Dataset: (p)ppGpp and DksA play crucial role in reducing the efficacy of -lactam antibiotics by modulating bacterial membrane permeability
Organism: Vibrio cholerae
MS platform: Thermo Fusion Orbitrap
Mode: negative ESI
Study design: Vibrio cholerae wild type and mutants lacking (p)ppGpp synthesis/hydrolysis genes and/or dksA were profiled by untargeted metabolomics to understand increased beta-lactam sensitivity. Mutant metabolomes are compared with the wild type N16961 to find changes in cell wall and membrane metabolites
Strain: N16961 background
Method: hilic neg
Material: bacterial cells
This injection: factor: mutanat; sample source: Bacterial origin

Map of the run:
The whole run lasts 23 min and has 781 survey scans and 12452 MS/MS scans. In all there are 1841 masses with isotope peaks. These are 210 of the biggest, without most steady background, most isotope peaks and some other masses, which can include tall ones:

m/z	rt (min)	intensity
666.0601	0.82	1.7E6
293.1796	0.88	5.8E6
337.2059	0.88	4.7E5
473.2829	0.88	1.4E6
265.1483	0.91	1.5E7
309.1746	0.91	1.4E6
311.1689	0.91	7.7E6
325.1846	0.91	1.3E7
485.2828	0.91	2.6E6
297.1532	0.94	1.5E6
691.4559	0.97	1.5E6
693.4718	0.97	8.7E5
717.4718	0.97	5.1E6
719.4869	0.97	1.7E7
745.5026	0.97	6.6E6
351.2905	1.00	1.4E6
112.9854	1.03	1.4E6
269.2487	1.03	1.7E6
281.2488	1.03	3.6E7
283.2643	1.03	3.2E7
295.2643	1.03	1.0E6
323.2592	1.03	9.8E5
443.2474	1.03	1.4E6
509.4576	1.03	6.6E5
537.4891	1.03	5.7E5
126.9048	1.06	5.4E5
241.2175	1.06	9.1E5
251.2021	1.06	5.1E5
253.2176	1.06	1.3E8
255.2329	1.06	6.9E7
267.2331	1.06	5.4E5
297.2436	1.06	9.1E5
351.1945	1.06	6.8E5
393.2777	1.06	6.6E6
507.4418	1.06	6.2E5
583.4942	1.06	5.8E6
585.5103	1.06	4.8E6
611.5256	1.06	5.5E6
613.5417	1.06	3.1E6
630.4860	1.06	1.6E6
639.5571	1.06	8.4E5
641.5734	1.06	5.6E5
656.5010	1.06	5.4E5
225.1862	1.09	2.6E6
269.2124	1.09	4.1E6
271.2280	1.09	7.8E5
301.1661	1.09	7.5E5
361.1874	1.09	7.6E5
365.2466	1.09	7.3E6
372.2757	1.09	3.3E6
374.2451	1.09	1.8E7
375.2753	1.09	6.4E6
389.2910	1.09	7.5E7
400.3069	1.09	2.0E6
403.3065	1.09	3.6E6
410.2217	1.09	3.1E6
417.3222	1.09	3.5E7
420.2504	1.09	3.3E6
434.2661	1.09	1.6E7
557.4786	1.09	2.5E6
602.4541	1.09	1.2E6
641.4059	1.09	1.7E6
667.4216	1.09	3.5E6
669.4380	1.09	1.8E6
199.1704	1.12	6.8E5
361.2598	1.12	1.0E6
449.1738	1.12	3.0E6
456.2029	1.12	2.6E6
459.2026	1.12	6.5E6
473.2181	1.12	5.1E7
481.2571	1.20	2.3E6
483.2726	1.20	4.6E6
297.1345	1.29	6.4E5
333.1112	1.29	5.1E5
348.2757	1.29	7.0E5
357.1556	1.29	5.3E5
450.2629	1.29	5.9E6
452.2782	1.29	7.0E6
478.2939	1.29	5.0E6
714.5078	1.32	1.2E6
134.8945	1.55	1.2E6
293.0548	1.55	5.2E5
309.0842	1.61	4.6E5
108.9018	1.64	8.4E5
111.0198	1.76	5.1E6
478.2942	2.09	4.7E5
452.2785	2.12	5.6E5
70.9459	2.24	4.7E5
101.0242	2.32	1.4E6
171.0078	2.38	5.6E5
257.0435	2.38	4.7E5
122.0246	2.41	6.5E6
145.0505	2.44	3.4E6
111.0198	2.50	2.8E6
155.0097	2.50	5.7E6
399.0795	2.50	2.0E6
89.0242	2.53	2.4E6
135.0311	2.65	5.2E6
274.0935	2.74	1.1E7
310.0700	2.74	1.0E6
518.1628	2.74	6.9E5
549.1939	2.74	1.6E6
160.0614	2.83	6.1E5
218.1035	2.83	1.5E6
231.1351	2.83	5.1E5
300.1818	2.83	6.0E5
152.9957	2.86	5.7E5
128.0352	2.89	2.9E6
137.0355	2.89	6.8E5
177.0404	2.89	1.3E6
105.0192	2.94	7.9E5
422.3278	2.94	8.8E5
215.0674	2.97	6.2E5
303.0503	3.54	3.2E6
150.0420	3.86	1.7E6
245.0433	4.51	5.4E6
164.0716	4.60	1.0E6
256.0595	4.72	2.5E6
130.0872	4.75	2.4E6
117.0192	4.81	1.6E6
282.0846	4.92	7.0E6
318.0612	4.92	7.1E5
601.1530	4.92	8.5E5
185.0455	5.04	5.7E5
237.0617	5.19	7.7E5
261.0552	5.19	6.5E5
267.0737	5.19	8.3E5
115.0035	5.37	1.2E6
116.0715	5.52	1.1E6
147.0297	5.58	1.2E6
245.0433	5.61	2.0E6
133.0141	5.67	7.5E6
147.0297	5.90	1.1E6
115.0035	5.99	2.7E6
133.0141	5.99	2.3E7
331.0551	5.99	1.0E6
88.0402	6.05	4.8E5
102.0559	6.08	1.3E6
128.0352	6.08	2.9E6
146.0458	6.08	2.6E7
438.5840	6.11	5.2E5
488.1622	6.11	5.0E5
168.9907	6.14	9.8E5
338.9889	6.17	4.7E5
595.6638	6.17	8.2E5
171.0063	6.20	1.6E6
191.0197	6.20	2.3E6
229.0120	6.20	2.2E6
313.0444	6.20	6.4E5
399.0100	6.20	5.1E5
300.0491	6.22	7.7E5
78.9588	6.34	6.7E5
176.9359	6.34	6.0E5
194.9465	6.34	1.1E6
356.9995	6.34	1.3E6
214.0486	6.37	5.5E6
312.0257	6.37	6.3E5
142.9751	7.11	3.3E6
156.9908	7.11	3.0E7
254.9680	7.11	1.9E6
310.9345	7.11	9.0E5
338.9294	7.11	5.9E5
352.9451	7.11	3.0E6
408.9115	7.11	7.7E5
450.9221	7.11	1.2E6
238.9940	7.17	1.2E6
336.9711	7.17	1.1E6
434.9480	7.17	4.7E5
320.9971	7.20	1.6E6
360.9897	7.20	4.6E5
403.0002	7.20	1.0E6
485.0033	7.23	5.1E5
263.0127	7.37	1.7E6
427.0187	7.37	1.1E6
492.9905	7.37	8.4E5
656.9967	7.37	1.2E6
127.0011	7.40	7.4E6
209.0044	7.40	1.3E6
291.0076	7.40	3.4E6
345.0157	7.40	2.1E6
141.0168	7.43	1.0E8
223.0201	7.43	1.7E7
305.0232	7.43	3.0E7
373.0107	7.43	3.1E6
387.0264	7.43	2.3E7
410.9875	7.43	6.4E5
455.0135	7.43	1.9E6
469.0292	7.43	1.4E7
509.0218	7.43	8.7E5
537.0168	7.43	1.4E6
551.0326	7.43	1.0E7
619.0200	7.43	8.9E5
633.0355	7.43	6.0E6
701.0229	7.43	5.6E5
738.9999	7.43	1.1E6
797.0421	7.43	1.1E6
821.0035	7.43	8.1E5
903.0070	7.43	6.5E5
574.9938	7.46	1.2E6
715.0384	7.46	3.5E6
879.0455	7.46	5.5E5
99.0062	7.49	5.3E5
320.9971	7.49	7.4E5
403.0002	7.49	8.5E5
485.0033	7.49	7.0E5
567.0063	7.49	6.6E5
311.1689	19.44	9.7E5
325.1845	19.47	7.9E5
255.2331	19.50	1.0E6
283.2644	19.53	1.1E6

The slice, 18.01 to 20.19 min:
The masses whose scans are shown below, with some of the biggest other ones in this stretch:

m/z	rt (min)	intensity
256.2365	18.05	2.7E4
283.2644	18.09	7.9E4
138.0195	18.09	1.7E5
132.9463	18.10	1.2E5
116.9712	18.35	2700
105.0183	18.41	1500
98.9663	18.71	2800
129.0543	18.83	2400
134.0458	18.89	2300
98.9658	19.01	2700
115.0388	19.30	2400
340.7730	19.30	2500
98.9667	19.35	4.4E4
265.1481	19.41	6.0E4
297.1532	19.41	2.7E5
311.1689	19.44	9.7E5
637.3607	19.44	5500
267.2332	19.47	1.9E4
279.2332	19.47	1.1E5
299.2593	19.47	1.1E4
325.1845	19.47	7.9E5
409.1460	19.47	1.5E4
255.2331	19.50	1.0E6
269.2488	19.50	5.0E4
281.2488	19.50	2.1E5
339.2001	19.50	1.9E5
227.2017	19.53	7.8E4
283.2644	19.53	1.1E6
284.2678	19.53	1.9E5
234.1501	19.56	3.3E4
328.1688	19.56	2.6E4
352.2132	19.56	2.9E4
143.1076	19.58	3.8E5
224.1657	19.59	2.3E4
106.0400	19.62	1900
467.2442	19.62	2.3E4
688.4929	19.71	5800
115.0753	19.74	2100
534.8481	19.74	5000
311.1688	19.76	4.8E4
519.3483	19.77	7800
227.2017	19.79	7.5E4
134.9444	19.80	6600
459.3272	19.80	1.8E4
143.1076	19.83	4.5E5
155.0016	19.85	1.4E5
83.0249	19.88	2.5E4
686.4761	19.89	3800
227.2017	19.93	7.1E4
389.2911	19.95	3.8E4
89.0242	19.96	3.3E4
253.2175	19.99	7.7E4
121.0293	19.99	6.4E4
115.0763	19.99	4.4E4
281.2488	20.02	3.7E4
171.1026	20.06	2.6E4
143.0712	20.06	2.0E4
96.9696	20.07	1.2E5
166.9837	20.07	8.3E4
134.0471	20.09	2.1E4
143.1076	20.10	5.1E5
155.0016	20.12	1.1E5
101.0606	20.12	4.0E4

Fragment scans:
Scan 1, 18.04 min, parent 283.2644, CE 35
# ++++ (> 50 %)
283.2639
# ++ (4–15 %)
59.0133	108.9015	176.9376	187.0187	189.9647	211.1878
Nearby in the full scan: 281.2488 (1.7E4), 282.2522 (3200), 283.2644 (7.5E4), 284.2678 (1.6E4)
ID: Ion formula C18H35O2-; adduct and structure open.

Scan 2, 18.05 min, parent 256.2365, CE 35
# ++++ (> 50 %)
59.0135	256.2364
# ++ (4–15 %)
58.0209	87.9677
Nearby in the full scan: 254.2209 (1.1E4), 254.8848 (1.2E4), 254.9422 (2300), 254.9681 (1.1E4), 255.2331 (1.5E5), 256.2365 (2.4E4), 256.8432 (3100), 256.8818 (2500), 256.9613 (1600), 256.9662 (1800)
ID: Ion formula C16H31O2-; adduct and structure open. What was isolated is the M+1 isotope of that ion. (p = 0.97)

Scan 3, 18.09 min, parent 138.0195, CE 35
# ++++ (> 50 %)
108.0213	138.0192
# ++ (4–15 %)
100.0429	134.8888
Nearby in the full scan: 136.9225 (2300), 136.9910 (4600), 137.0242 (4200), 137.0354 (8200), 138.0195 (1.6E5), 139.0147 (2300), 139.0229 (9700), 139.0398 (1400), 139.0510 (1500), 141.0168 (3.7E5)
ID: Likely formula C6H5NO3 ([M-H]-, ion C6H4NO3-).

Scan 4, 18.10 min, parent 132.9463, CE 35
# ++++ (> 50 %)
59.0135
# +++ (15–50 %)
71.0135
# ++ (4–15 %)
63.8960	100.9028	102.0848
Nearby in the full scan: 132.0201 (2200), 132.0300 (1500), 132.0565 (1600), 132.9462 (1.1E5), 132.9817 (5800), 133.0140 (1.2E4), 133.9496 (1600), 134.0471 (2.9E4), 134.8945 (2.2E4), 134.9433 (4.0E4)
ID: Tentative composition CH3Cl2O3-. Another ion of the same compound would help confirm this. Some main peaks are unassigned, so the spectrum may be mixed.

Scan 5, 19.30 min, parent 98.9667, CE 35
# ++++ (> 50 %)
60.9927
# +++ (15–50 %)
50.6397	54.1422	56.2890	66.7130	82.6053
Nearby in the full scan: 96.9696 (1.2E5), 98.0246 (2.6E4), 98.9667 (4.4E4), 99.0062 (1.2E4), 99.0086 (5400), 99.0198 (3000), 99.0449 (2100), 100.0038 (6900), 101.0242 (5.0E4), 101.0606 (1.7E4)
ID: Tentative composition CH2ClO3-. What was isolated is the M+2 isotope of that ion.

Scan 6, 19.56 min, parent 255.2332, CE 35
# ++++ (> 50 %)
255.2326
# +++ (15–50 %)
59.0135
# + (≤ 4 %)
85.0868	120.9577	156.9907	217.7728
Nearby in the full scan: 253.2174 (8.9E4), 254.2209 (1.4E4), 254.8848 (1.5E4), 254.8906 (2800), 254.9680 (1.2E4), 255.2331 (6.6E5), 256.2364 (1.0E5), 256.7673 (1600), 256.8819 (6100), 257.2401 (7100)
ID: Ion formula C16H31O2-; adduct and structure open. (p = 0.97).
Candidates for C16H32O2 [M-H]-, with the chance of each:
- tetradecan-2-yl acetate, CCCCCCCCCCCCC(C)OC(C)=O, p=0.09
- tetradecan-6-yl acetate, CCCCCCCCC(CCCCC)OC(C)=O, p=0.07
- tetradecan-7-yl acetate, CCCCCCCC(CCCCCC)OC(C)=O, p=0.07
- not listed, p=0.77
Annotated peaks:
- 59.0135: C2H3O2-
- 255.2326: C16H31O2- (precursor)

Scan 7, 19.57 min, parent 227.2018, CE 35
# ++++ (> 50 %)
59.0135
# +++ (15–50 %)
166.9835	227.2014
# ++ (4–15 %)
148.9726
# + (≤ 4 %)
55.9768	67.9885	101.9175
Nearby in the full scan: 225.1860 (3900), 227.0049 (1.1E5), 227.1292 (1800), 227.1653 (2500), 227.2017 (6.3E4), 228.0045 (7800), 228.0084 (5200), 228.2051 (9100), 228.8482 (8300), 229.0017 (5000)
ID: Likely formula C14H28O2 ([M-H]-, ion C14H27O2-). (p = 0.94). Likely class: Fatty Acyls.
Candidates for C14H28O2 [M-H]-, with the chance of each:
- Dodecyl acetate, CCCCCCCCCCCCOC(C)=O, p=0.11
- Myristic acid, CCCCCCCCCCCCCC(=O)O, p=0.10
- not listed, p=0.79
Annotated peaks:
- 59.0135: C2H3O2-
- 227.2014: C14H27O2- (precursor)

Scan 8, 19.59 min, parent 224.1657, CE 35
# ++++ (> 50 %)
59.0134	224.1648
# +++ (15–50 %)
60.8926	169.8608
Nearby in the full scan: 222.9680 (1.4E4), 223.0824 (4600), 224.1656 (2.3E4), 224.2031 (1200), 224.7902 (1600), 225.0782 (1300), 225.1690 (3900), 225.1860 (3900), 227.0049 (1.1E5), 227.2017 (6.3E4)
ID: Tentative composition C13H22NO2-. (p = 0.59).
Annotated peaks:
- 59.0134: C2H3O2-
- 224.1648: C13H22NO2- (precursor)

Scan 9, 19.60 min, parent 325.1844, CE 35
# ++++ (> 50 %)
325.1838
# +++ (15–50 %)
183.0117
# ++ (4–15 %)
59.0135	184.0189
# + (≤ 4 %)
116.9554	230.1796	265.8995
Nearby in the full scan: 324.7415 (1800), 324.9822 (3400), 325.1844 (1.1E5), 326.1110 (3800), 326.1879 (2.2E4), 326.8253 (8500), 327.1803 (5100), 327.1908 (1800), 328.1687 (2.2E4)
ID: Likely formula C18H30O3S ([M-H]-, ion C18H29O3S-). (p = 0.96). Likely class: Benzene and substituted derivatives.
Candidates for C18H30O3S [M-H]-, with the chance of each:
- 4-dodecan-3-ylbenzenesulfonic acid, CCCCCCCCCC(CC)c1ccc(S(=O)(=O)O)cc1, p=0.17
- 4-dodecan-2-ylbenzenesulfonic acid, CCCCCCCCCCC(C)c1ccc(S(=O)(=O)O)cc1, p=0.11
- Dodecylbenzenesulfonic acid, CCCCCCCCCCCCc1ccc(S(=O)(=O)O)cc1, p=0.11
- 4-dodecan-4-ylbenzenesulfonic acid, CCCCCCCCC(CCC)c1ccc(S(=O)(=O)O)cc1, p=0.04
- 4-dodecan-5-ylbenzenesulfonic acid, CCCCCCCC(CCCC)c1ccc(S(=O)(=O)O)cc1, p=0.03
- not listed, p=0.54
Annotated peaks:
- 59.0135: C2H3O2-
- 183.0117: C8H7O3S-
- 184.0189: C8H8O3S-•
- 325.1838: C18H29O3S- (precursor)

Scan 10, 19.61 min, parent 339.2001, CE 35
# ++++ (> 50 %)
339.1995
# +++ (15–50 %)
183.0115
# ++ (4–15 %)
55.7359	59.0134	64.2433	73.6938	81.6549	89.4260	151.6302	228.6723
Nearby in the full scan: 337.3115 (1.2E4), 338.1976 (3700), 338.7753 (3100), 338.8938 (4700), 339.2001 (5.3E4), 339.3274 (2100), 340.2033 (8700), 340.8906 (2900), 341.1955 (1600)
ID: Likely formula C19H32O3S ([M-H]-, ion C19H31O3S-).

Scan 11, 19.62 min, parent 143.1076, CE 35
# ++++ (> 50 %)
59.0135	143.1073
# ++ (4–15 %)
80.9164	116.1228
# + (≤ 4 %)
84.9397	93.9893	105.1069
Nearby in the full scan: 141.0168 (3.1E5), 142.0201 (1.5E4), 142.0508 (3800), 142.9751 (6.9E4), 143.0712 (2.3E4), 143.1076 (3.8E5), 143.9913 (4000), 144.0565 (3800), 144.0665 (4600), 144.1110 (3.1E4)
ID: Likely formula C8H16O2 ([M-H]-, ion C8H15O2-). (p = 0.95).
Candidates for C8H16O2 [M-H]-, with the chance of each:
- Hexyl acetate, CCCCCCOC(C)=O, p=0.25
- not listed, p=0.75
Annotated peaks:
- 59.0135: C2H3O2-
- 143.1073: C8H15O2- (precursor)

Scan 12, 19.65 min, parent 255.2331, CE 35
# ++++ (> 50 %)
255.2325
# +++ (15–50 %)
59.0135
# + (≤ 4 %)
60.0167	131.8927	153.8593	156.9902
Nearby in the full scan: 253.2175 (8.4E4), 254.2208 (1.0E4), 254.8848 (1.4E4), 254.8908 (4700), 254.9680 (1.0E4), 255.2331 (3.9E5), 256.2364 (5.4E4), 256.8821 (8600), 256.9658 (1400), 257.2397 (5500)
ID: Likely formula C16H32O2 ([M-H]-, ion C16H31O2-). (p = 0.94). Likely class: Fatty Acyls.
Annotated peaks:
- 59.0135: C2H3O2-
- 255.2325: C16H31O2- (precursor)

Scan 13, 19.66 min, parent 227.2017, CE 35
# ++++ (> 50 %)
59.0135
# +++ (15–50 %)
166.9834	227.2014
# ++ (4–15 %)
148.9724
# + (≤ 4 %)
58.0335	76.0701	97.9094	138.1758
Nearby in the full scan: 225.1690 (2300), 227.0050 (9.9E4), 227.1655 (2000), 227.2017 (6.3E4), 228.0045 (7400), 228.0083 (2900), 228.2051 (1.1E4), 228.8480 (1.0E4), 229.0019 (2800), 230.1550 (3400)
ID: Likely formula C14H28O2 ([M-H]-, ion C14H27O2-). (p = 0.94). Likely class: Fatty Acyls.
Candidates for C14H28O2 [M-H]-, with the chance of each:
- Dodecyl acetate, CCCCCCCCCCCCOC(C)=O, p=0.11
- Myristic acid, CCCCCCCCCCCCCC(=O)O, p=0.10
- not listed, p=0.79
Annotated peaks:
- 59.0135: C2H3O2-
- 227.2014: C14H27O2- (precursor)

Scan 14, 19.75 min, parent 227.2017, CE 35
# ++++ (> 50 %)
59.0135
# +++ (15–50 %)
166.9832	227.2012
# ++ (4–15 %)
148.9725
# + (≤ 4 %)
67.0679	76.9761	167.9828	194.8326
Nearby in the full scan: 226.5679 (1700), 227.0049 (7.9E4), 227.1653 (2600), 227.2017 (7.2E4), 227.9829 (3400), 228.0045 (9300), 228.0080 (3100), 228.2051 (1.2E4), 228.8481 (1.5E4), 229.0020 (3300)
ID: Likely formula C14H28O2 ([M-H]-, ion C14H27O2-). (p = 0.94). Likely class: Fatty Acyls.
Candidates for C14H28O2 [M-H]-, with the chance of each:
- Dodecyl acetate, CCCCCCCCCCCCOC(C)=O, p=0.11
- Myristic acid, CCCCCCCCCCCCCC(=O)O, p=0.10
- not listed, p=0.79
Annotated peaks:
- 59.0135: C2H3O2-
- 227.2012: C14H27O2- (precursor)

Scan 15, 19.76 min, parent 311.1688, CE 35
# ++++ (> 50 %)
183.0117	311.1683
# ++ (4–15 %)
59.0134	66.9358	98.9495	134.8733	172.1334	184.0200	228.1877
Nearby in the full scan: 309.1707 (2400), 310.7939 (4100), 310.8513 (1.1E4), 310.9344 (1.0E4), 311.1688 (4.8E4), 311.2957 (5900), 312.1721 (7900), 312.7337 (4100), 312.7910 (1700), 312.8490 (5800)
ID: Likely formula C17H28O3S ([M-H]-, ion C17H27O3S-). (p = 0.93). Likely class: Benzene and substituted derivatives.
Candidates for C17H28O3S [M-H]-, with the chance of each:
- 4-undecan-3-ylbenzenesulfonic acid, CCCCCCCCC(CC)c1ccc(S(=O)(=O)O)cc1, p=0.13
- 4-undecan-6-ylbenzenesulfonic acid, CCCCCC(CCCCC)c1ccc(S(=O)(=O)O)cc1, p=0.11
- C11-LAS, CCCCCCC(CCCC)c1ccc(S(=O)(=O)O)cc1, p=0.07
- 4-undecan-2-ylbenzenesulfonic acid, CCCCCCCCCC(C)c1ccc(S(=O)(=O)O)cc1, p=0.07
- not listed, p=0.62
Annotated peaks:
- 59.0134: C2H3O2-
- 183.0117: C8H7O3S-
- 184.0200: C8H8O3S-•
- 228.1877: C17H24-•
- 311.1683: C17H27O3S- (precursor)

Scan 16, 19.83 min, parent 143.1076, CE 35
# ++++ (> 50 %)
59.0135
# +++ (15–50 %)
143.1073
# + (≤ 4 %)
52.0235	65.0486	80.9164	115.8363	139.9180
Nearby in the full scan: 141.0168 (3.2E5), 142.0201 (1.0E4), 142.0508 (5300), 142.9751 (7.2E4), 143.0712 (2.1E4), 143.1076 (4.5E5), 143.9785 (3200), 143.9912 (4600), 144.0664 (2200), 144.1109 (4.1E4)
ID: Likely formula C8H16O2 ([M-H]-, ion C8H15O2-). (p = 0.97).
Candidates for C8H16O2 [M-H]-, with the chance of each:
- Hexyl acetate, CCCCCCOC(C)=O, p=0.25
- not listed, p=0.75
Annotated peaks:
- 59.0135: C2H3O2-
- 143.1073: C8H15O2- (precursor)

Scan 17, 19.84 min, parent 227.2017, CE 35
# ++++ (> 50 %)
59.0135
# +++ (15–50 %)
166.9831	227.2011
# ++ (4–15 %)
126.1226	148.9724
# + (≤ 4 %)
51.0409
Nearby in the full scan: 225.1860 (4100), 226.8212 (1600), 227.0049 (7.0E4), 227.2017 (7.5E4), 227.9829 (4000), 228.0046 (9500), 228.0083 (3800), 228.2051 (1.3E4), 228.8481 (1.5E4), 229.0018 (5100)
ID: Likely formula C14H28O2 ([M-H]-, ion C14H27O2-). (p = 0.94). Likely class: Fatty Acyls.
Candidates for C14H28O2 [M-H]-, with the chance of each:
- Dodecyl acetate, CCCCCCCCCCCCOC(C)=O, p=0.11
- Myristic acid, CCCCCCCCCCCCCC(=O)O, p=0.10
- not listed, p=0.79
Annotated peaks:
- 59.0135: C2H3O2-
- 227.2011: C14H27O2- (precursor)

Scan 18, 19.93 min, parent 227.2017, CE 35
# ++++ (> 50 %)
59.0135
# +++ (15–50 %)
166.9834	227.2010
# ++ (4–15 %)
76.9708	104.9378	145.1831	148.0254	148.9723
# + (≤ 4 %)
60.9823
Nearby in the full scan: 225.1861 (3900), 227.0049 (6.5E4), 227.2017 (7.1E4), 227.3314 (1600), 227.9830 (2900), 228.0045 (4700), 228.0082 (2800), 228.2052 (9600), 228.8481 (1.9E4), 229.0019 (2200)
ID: Likely formula C14H28O2 ([M-H]-, ion C14H27O2-). (p = 0.93). Likely class: Fatty Acyls.
Candidates for C14H28O2 [M-H]-, with the chance of each:
- Dodecyl acetate, CCCCCCCCCCCCOC(C)=O, p=0.11
- Myristic acid, CCCCCCCCCCCCCC(=O)O, p=0.10
- not listed, p=0.79
Annotated peaks:
- 59.0135: C2H3O2-
- 227.2010: C14H27O2- (precursor)

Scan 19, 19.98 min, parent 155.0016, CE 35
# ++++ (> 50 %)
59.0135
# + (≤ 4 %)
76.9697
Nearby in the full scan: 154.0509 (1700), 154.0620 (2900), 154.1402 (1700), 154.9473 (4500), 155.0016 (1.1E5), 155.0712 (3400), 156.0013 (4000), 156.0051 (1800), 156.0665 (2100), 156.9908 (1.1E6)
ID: Tentative composition C3H7O5S-. The call may need more than this one scan. (p = 0.84).
Candidates for C3H8O5S [M-H]-, with the chance of each:
- LLQ, O=S(=O)(O)CC(O)CO, p=0.45
- 2,2-dihydroxypropane-1-sulfonic acid, CC(O)(O)CS(=O)(=O)O, p=0.03
- not listed, p=0.52
Annotated peaks:
- 59.0135: C2H3O2-

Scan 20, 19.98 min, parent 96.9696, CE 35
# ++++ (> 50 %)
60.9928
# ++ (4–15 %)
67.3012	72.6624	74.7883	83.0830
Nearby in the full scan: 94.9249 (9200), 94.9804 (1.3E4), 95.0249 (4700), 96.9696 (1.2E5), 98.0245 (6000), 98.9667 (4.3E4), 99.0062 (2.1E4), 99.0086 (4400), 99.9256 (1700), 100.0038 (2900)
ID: Likely formula CH3ClO3 ([M-H]-, ion CH2ClO3-). A better scan would help confirm this. (p = 0.82).
Candidates, with the chance of each:
- chloromethanetriol, OC(O)(O)Cl as [M-H]-, p=0.29
- Carbonic acid, O=C(O)O as [M+Cl]-, p=0.10
- not listed, p=0.61
Annotated peaks:
- 60.9928: CHO3-

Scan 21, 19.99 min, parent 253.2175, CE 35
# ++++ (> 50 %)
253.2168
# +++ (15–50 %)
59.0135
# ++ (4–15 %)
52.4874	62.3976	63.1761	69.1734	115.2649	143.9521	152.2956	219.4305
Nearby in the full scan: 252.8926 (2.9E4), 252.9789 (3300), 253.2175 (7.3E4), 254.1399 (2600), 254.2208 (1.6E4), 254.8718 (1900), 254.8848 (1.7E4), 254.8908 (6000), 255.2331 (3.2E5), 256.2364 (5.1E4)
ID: Ion formula C16H29O2-; adduct and structure open. A better scan would help confirm this.

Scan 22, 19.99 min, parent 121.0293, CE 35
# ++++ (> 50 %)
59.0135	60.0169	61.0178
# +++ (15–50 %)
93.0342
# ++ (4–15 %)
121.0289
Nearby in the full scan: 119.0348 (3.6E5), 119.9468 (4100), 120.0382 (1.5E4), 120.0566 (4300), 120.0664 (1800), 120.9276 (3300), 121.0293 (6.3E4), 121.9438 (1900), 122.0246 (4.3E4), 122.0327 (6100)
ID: Likely formula C7H6O2 ([M-H]-, ion C7H5O2-).

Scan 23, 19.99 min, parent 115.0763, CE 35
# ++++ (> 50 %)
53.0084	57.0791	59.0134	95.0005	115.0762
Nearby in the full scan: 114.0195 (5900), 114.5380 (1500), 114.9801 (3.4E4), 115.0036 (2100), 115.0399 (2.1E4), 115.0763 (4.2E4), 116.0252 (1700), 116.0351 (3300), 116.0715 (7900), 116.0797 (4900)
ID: Likely formula C6H12O2 ([M-H]-, ion C6H11O2-). Some main peaks are unassigned, so the spectrum may be mixed. The spectrum may be mixed.

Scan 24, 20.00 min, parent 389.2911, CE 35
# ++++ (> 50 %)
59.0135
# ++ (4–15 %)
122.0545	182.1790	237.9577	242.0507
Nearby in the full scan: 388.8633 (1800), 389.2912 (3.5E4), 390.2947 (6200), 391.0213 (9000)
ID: Ion formula C21H41O6-; adduct and structure open. (p = 0.91).
Annotated peaks:
- 59.0135: C2H3O2-

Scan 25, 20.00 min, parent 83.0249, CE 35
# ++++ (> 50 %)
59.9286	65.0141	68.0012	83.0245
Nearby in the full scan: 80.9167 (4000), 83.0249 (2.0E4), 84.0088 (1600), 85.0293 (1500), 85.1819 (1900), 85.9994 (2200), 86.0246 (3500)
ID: Tentative composition C3H3N2O-. (p = 0.53).
Candidates for C3H4N2O [M-H]-, with the chance of each:
- N-cyanoacetamide, CC(=O)NC#N, p=0.08
- 2-hydroxyiminopropanenitrile, CC(C#N)=NO, p=0.04
- N=C1CC(=N)O1 (in silico), p=0.04
- not listed, p=0.84
Annotated peaks:
- 65.0141: C3HN2-
- 68.0012: C2N2O-•
- 83.0245: C3H3N2O- (precursor)

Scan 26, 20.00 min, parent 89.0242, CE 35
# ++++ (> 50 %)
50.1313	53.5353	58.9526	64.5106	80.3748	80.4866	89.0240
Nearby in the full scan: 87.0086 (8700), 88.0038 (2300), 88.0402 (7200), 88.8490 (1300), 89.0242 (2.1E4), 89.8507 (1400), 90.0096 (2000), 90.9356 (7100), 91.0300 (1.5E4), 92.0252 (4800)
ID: Tentative composition C3H5O3-. May be an in-source fragment. Some main peaks are unassigned, so the spectrum may be mixed.

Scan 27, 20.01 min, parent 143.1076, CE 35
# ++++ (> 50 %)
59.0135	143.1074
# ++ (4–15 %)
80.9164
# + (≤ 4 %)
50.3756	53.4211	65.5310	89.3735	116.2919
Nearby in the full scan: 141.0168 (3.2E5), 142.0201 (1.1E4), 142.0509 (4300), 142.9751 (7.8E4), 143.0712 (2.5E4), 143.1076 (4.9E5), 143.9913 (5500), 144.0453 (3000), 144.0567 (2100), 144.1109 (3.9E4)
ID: Likely formula C8H16O2 ([M-H]-, ion C8H15O2-). (p = 0.85).
Candidates for C8H16O2 [M-H]-, with the chance of each:
- octanoate, CCCCCCCC(=O)O, p=0.27
- Hexyl acetate, CCCCCCOC(C)=O, p=0.06
- not listed, p=0.67
Annotated peaks:
- 59.0135: C2H3O2-
- 143.1074: C8H15O2- (precursor)

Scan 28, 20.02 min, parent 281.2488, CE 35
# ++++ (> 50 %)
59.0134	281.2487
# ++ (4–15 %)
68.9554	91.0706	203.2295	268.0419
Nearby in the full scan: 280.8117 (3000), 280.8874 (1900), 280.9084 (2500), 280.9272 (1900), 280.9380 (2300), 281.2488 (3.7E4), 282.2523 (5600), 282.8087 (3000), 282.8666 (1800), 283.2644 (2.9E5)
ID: Ion formula C18H33O2-; adduct and structure open. (p = 0.92).
Candidates for C18H34O2 [M-H]-, with the chance of each:
- 11E-Hexadecenyl acetate, CCCCC=CCCCCCCCCCCOC(C)=O, p=0.05
- 7-Hexadecenyl acetate, CCCCCCCCC=CCCCCCCOC(C)=O, p=0.05
- not listed, p=0.90
Annotated peaks:
- 59.0134: C2H3O2-
- 281.2487: C18H33O2- (precursor)

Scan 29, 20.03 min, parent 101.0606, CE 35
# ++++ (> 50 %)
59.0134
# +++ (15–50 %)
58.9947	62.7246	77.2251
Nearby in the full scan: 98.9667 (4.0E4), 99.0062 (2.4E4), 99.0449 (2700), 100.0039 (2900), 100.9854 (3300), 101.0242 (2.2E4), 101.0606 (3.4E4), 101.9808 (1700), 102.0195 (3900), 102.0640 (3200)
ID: Likely formula C5H10O2 ([M-H]-, ion C5H9O2-). A better scan would help confirm this. (p = 0.72).
Candidates for C5H10O2 [M-H]-, with the chance of each:
- Propyl acetate, CCCOC(C)=O, p=0.14
- Isopropyl acetate, CC(=O)OC(C)C, p=0.07
- Methyl butyrate, CCCC(=O)OC, p=0.04
- Tetrahydrofurfuryl alcohol, OCC1CCCO1, p=0.04
- not listed, p=0.71
Annotated peaks:
- 59.0134: C2H3O2-

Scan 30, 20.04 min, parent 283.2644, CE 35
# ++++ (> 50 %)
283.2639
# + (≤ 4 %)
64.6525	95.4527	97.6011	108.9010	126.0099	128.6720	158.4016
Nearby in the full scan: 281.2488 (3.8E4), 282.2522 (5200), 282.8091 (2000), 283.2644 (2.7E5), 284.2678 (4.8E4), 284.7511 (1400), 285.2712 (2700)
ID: Tentative composition C18H35O2-. A better scan would help confirm this.

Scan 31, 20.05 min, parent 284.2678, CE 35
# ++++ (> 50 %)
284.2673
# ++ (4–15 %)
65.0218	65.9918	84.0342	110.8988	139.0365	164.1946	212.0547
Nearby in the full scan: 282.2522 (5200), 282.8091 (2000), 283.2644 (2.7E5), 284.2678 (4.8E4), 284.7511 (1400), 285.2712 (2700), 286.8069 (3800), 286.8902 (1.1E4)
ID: Tentative composition C18H35O2-. What was isolated is the M+1 isotope of that ion.

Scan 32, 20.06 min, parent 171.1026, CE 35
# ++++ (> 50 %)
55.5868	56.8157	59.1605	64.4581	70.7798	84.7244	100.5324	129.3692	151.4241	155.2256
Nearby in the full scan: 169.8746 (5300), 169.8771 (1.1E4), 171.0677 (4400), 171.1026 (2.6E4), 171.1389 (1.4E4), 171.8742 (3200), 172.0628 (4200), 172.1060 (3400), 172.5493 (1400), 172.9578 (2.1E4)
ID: Tentative composition C9H15O3-. A better scan would help confirm this. Some main peaks are unassigned, so the spectrum may be mixed.

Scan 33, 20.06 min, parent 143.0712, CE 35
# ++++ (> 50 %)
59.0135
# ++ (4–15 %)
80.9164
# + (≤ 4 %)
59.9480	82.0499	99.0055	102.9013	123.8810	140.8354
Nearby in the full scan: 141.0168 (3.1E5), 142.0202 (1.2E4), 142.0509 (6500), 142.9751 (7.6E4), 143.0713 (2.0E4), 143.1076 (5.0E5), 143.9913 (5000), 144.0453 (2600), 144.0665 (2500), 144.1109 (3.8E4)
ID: Likely formula C7H12O3 ([M-H]-, ion C7H11O3-). A better scan would help confirm this. (p = 0.80) The spectrum may be mixed.
Annotated peaks:
- 59.0135: C2H3O2-

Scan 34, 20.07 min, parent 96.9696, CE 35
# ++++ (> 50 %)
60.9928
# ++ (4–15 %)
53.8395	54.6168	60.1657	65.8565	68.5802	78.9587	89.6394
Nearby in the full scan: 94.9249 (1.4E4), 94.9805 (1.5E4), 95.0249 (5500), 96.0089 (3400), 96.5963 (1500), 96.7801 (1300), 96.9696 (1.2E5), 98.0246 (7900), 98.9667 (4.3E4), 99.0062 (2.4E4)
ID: Likely formula CH3ClO3 ([M-H]-, ion CH2ClO3-). A better scan would help confirm this. (p = 0.82).
Candidates, with the chance of each:
- chloromethanetriol, OC(O)(O)Cl as [M-H]-, p=0.29
- Carbonic acid, O=C(O)O as [M+Cl]-, p=0.10
- not listed, p=0.61
Annotated peaks:
- 60.9928: CHO3-
- 78.9587: CClO2-

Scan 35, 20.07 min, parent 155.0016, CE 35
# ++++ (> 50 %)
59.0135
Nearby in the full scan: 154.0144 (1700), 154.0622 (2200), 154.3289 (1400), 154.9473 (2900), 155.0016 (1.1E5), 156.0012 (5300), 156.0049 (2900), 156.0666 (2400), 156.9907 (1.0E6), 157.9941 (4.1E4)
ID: Tentative composition C3H7O5S-. The call may need more than this one scan. (p = 0.84).
Candidates for C3H8O5S [M-H]-, with the chance of each:
- LLQ, O=S(=O)(O)CC(O)CO, p=0.45
- 2,2-dihydroxypropane-1-sulfonic acid, CC(O)(O)CS(=O)(=O)O, p=0.03
- not listed, p=0.52
Annotated peaks:
- 59.0135: C2H3O2-

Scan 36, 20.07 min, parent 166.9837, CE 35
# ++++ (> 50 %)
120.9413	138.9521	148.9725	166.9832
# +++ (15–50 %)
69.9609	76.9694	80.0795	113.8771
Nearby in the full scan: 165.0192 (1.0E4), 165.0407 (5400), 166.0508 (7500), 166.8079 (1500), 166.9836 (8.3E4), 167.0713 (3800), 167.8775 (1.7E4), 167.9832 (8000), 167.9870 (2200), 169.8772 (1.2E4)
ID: Reads as inorganic or metal-containing ion. (p = 0.80)

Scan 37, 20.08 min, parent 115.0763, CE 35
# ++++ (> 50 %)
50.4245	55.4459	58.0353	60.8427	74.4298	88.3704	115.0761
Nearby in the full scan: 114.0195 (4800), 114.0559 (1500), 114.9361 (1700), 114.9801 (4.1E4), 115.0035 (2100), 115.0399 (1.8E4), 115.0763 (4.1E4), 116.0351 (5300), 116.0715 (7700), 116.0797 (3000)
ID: Tentative composition C6H11O2-. A better scan would help confirm this. Some main peaks are unassigned, so the spectrum may be mixed. The spectrum may be mixed.

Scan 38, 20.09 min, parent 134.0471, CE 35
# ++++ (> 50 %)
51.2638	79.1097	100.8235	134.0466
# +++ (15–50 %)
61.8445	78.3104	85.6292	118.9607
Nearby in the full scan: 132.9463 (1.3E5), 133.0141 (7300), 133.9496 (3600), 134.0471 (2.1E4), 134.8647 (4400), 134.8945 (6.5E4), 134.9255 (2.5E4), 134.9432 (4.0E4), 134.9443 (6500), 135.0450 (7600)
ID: Tentative composition C5H4N5-. A better scan would help confirm this. Some main peaks are unassigned, so the spectrum may be mixed.

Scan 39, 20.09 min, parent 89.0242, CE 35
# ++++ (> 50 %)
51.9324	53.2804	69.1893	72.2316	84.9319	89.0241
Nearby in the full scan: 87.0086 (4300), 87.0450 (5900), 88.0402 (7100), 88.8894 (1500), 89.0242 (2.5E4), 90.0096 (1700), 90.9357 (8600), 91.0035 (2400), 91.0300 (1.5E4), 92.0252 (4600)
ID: Tentative composition C3H5O3-. May be an in-source fragment. Some main peaks are unassigned, so the spectrum may be mixed.

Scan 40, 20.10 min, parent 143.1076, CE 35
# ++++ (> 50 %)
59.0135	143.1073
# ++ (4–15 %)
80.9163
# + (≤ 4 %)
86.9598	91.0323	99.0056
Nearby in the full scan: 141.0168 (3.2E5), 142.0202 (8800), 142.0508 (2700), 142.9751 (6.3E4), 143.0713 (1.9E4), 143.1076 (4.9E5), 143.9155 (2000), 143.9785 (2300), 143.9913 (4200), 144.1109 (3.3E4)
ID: Likely formula C8H16O2 ([M-H]-, ion C8H15O2-). (p = 0.79).
Candidates for C8H16O2 [M-H]-, with the chance of each:
- octanoate, CCCCCCCC(=O)O, p=0.33
- Hexyl acetate, CCCCCCOC(C)=O, p=0.04
- not listed, p=0.63
Annotated peaks:
- 59.0135: C2H3O2-
- 143.1073: C8H15O2- (precursor)

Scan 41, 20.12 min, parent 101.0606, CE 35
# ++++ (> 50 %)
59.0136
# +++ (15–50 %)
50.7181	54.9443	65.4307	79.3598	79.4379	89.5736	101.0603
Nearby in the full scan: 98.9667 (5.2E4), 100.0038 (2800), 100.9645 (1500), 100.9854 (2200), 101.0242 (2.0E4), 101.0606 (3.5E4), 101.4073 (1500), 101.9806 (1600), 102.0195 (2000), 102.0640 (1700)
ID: Ion formula C5H9O2-; adduct and structure open. A better scan would help confirm this.

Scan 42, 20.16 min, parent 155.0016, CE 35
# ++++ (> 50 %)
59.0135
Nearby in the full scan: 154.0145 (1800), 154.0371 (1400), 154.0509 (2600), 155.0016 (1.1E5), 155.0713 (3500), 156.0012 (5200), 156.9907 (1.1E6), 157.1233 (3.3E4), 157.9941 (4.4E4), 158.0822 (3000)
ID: Tentative composition C3H7O5S-. The call may need more than this one scan. (p = 0.84).
Candidates for C3H8O5S [M-H]-, with the chance of each:
- LLQ, O=S(=O)(O)CC(O)CO, p=0.45
- 2,2-dihydroxypropane-1-sulfonic acid, CC(O)(O)CS(=O)(=O)O, p=0.03
- not listed, p=0.52
Annotated peaks:
- 59.0135: C2H3O2-

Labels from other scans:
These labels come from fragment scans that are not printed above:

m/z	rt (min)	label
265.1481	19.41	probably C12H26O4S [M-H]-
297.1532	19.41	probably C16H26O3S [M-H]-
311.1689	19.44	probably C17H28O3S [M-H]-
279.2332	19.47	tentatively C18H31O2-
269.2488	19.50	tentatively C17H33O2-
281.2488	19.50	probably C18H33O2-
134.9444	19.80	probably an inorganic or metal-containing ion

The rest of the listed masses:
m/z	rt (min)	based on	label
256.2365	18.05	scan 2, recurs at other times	perhaps an isotope peak of C16H31O2- (perhaps background, or a peak's tail)
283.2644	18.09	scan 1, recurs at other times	probably C18H35O2- (perhaps background, or a peak's tail)
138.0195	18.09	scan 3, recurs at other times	probably C6H5NO3 [M-H]- (perhaps background, or a peak's tail)
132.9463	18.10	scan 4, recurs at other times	tentatively CH3Cl2O3- (the spectrum may be mixed) (perhaps background, or a peak's tail)
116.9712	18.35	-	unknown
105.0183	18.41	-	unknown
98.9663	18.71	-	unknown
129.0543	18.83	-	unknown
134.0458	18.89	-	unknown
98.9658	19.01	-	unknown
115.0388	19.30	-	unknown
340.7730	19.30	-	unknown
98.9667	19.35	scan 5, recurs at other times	perhaps an isotope peak of CH2ClO3- (perhaps background, or a peak's tail)
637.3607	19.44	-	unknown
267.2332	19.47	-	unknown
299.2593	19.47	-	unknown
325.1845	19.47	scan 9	probably C18H30O3S [M-H]-
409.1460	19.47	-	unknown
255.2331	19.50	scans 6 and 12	probably C16H32O2 [M-H]-
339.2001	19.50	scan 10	probably C19H32O3S [M-H]-
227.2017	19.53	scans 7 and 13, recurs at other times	probably C14H28O2 [M-H]- (perhaps background, or a peak's tail)
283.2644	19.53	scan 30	tentatively C18H35O2-
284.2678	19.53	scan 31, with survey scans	probably an isotope peak of 283.2644
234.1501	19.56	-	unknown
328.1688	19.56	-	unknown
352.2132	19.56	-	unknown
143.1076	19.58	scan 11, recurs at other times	probably C8H16O2 [M-H]- (perhaps background, or a peak's tail)
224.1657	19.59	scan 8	tentatively C13H22NO2-
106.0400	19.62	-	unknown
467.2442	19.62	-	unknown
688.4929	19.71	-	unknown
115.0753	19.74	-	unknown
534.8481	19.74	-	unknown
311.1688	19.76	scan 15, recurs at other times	probably C17H28O3S [M-H]- (perhaps background, or a peak's tail)
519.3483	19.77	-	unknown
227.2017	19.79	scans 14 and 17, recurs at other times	probably C14H28O2 [M-H]- (perhaps background, or a peak's tail)
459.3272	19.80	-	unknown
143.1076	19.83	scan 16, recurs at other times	probably C8H16O2 [M-H]- (perhaps background, or a peak's tail)
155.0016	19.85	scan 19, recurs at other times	tentatively C3H7O5S- (perhaps background, or a peak's tail)
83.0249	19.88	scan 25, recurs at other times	tentatively C3H3N2O- (perhaps background, or a peak's tail)
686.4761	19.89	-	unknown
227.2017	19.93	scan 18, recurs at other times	probably C14H28O2 [M-H]- (perhaps background, or a peak's tail)
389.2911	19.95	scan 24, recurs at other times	C21H41O6- (perhaps background, or a peak's tail)
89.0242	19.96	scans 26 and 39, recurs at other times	tentatively C3H5O3- (the spectrum may be mixed) (perhaps background, or a peak's tail)
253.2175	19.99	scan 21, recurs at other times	probably C16H29O2- (perhaps background, or a peak's tail)
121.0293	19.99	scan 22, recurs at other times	probably C7H6O2 [M-H]- (perhaps background, or a peak's tail)
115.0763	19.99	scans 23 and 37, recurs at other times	probably C6H12O2 [M-H]- (the spectrum may be mixed) (perhaps background, or a peak's tail)
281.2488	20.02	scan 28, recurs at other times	C18H33O2- (perhaps background, or a peak's tail)
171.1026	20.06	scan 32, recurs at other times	tentatively C9H15O3- (the spectrum may be mixed) (perhaps background, or a peak's tail)
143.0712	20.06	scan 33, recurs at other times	probably C7H12O3 [M-H]- (the spectrum may be mixed) (perhaps background, or a peak's tail)
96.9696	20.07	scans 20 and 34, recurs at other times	probably CH3ClO3 [M-H]- (perhaps background, or a peak's tail)
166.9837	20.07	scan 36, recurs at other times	probably an inorganic or metal-containing ion (perhaps background, or a peak's tail)
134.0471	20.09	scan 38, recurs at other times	tentatively C5H4N5- (the spectrum may be mixed) (perhaps background, or a peak's tail)
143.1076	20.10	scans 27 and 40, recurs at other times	probably C8H16O2 [M-H]- (perhaps background, or a peak's tail)
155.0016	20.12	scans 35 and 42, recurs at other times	tentatively C3H7O5S- (perhaps background, or a peak's tail)
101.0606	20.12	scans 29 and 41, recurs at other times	probably C5H10O2 [M-H]- (perhaps background, or a peak's tail)